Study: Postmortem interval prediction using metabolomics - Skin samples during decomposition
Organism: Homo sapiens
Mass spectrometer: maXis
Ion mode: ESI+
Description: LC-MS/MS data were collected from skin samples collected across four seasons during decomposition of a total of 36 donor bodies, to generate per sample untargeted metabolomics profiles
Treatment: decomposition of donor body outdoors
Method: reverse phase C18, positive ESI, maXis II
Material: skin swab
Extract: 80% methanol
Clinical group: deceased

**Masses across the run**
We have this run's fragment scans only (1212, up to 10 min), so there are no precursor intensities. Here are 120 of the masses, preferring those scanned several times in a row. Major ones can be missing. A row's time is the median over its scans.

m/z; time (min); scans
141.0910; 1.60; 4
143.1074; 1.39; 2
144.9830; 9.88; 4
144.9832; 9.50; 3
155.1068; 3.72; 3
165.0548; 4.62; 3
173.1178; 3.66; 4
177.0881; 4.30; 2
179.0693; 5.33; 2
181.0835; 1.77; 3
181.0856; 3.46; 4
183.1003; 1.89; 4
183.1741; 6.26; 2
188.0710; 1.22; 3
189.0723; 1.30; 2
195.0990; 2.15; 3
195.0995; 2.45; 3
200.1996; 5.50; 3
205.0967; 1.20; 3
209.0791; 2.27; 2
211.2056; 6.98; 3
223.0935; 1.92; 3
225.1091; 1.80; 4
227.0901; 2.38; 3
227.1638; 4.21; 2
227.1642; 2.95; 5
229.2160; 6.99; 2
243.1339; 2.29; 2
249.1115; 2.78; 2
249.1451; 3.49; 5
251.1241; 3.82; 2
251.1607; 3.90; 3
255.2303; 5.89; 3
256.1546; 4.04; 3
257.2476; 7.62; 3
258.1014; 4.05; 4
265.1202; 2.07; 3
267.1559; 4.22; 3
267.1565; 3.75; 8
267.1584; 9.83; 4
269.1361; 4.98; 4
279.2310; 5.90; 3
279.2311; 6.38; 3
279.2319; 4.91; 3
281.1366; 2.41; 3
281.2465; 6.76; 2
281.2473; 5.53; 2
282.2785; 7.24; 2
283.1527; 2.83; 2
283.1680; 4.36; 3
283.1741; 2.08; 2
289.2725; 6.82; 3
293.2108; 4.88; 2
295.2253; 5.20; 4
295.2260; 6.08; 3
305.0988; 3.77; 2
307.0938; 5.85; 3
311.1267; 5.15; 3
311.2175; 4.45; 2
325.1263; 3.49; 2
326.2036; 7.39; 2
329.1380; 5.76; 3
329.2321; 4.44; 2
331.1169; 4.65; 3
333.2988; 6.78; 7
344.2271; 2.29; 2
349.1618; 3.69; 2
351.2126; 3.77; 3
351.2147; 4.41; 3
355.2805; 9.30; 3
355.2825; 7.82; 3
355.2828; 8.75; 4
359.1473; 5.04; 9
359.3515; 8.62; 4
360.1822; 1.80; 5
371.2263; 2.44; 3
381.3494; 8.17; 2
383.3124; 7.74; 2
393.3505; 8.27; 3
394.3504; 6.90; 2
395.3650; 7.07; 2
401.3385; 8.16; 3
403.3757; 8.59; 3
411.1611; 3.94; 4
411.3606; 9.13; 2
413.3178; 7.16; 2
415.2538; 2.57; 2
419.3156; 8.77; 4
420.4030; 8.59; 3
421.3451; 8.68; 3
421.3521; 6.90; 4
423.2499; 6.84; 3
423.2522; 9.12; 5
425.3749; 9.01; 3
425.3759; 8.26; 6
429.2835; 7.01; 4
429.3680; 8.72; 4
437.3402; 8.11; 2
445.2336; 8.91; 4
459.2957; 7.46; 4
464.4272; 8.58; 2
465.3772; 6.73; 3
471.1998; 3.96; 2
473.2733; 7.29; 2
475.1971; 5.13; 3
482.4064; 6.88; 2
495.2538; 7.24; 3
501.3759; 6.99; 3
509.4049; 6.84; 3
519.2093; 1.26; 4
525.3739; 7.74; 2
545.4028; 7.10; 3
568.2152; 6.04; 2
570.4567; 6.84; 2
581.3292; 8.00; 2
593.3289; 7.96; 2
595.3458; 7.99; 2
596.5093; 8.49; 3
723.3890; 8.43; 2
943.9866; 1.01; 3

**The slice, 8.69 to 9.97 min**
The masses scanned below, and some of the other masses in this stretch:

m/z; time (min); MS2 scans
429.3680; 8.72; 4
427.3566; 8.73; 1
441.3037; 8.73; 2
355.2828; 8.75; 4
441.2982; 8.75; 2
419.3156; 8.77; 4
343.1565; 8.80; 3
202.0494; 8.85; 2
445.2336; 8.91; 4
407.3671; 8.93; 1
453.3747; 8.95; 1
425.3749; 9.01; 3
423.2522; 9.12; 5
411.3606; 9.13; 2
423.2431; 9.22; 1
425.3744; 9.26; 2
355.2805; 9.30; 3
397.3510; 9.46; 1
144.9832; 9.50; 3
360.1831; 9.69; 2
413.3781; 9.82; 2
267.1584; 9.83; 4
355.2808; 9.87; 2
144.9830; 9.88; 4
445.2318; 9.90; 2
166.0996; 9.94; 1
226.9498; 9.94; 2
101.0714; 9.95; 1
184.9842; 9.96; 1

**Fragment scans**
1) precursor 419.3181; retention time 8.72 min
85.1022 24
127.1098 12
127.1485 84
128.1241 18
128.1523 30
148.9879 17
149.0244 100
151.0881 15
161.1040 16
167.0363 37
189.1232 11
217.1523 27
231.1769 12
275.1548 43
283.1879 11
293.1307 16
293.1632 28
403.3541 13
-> Ion formula C26H43O4+; adduct and structure open. A better scan would help confirm this. Some main peaks are unassigned, so the spectrum may be mixed.

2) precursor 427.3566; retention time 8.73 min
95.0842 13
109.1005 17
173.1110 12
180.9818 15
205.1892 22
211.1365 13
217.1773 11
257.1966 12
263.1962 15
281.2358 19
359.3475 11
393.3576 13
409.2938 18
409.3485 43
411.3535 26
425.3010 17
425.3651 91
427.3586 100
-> Tentative composition C29H47O2+. Some main peaks are unassigned, so the spectrum may be mixed.

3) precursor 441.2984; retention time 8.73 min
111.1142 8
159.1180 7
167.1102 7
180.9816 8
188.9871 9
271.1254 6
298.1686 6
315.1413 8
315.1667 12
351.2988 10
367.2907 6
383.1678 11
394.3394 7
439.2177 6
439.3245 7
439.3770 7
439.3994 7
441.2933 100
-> Ion formula C26H42NaO4+; adduct and structure open. This ion alone may not settle the call.

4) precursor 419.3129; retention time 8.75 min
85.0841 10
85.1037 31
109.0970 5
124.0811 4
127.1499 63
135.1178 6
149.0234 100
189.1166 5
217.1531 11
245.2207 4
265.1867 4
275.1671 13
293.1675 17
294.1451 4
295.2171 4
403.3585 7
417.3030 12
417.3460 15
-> C26H43O4+; most likely C26H42O4 as [M+H]+. No structure assigned. (p = 0.89).
Fragment ions:
  275.1671: C17H23O3+
  149.0234: C8H5O3+
  135.1178: C10H15+
  127.1499: C9H19+
Candidates for C26H42O4 [M+H]+, with the chance of each:
  Diisononyl phthalate, CC(C)CCCCCCOC(=O)c1ccccc1C(=O)OCCCCCCC(C)C, p=0.09
  Bis(3,5,5-trimethylhexyl) phthalate, CC(CCOC(=O)c1ccccc1C(=O)OCCC(C)CC(C)(C)C)CC(C)(C)C, p=0.08
  not listed, p=0.83

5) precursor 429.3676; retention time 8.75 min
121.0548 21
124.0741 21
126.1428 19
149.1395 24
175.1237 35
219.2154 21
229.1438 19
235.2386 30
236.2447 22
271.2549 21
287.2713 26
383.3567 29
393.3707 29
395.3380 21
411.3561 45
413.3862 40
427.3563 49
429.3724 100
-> Tentative composition C29H49O2+. A better scan would help confirm this. Some main peaks are unassigned, so the spectrum may be mixed.

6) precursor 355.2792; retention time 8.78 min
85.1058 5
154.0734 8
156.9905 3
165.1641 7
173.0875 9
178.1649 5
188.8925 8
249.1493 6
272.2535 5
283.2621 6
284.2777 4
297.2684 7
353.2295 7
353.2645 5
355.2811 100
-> Tentative composition C21H39O4+. A better scan would help confirm this.

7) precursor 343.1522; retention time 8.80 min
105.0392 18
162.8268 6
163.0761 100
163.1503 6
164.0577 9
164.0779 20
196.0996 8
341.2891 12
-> Likely Di(propylene glycol) dibenzoate, CC(COCC(C)OC(=O)c1ccccc1)OC(=O)c1ccccc1 (C20H22O5, [M+H]+). (p = 0.71).
Fragment ions:
  163.0761: C10H11O2+ from *CC(C)OC(=O)c1ccccc1
Candidates for C20H22O5 [M+H]+, with the chance of each:
  Di(propylene glycol) dibenzoate, CC(COCC(C)OC(=O)c1ccccc1)OC(=O)c1ccccc1, p=0.71
  not listed, p=0.29

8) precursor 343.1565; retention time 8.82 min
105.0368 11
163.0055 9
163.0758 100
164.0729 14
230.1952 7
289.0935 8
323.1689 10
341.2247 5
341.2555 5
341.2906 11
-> [M+H]+ of C20H22O5; a weak lead is Di(propylene glycol) dibenzoate, CC(COCC(C)OC(=O)c1ccccc1)OC(=O)c1ccccc1 or something close to it. A better scan would help confirm this. (p = 0.69).
Fragment ions:
  163.0758: C10H11O2+
Candidates for C20H22O5 [M+H]+, with the chance of each:
  Di(propylene glycol) dibenzoate, CC(COCC(C)OC(=O)c1ccccc1)OC(=O)c1ccccc1, p=0.50
  2-(2-benzoyloxypropoxy)propyl benzoate, CC(COC(=O)c1ccccc1)OCC(C)OC(=O)c1ccccc1, p=0.09
  3-(3-benzoyloxypropoxy)propyl benzoate, O=C(OCCCOCCCOC(=O)c1ccccc1)c1ccccc1, p=0.08
  2-(1-benzoyloxypropan-2-yloxy)propyl benzoate, CC(COC(=O)c1ccccc1)OC(C)COC(=O)c1ccccc1, p=0.07
  not listed, p=0.26

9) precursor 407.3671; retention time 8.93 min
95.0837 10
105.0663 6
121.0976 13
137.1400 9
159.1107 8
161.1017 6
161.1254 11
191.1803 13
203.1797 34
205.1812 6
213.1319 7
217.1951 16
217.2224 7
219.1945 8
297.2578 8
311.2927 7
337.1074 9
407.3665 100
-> Tentative composition C30H47+. A better scan would help confirm this.

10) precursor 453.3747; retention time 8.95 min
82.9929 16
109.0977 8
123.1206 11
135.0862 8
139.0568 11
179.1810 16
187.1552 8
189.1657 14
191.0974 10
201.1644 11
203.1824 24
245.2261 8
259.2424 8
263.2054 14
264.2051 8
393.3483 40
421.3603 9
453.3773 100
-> Tentative composition C31H49O2+. A better scan would help confirm this.

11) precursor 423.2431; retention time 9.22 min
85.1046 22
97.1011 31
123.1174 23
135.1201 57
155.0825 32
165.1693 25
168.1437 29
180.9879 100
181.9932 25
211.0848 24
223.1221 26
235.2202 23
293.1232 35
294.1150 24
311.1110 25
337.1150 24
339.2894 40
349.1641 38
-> By mass alone: 123.1174 C9H15+, 97.1011 C7H13+. No confident formula. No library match.

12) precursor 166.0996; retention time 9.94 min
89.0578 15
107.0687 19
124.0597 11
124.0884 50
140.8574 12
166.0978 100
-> Precursor loses C2H2O to 124.0884. No confident formula. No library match.

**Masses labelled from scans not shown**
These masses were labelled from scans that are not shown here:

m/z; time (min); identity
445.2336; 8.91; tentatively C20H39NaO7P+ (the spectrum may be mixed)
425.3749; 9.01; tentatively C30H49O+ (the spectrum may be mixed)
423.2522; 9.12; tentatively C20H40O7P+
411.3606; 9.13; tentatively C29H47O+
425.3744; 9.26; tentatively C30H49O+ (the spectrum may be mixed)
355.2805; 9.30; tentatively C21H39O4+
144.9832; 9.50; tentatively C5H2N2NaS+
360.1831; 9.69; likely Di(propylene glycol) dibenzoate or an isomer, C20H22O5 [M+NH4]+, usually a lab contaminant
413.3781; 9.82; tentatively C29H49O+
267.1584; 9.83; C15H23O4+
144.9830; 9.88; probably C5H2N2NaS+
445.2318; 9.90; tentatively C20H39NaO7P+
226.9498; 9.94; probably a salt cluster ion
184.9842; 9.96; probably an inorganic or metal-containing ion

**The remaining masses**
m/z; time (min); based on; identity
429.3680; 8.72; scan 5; tentatively C29H49O2+ (the spectrum may be mixed)
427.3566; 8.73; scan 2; tentatively C29H47O2+ (the spectrum may be mixed)
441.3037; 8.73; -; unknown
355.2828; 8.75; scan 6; tentatively C21H39O4+
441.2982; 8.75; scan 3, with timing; probably [M+Na]+ of the molecule that gives 419.3156 (C26H42O4)
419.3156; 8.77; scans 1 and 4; probably C26H42O4 [M+H]+
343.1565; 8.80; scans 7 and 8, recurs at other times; likely Di(propylene glycol) dibenzoate, C20H22O5 [M+H]+, usually a lab contaminant (perhaps background, or a peak's tail)
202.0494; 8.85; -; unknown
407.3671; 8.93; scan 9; tentatively C30H47+
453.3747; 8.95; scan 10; tentatively C31H49O2+
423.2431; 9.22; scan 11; unknown
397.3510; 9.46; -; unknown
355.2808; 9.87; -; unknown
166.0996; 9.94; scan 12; unknown
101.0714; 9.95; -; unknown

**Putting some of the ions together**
- At 8.77 min, 2 masses probably come from one molecule, C26H42O4: 419.3156 [M+H]+ and 441.2982 [M+Na]+.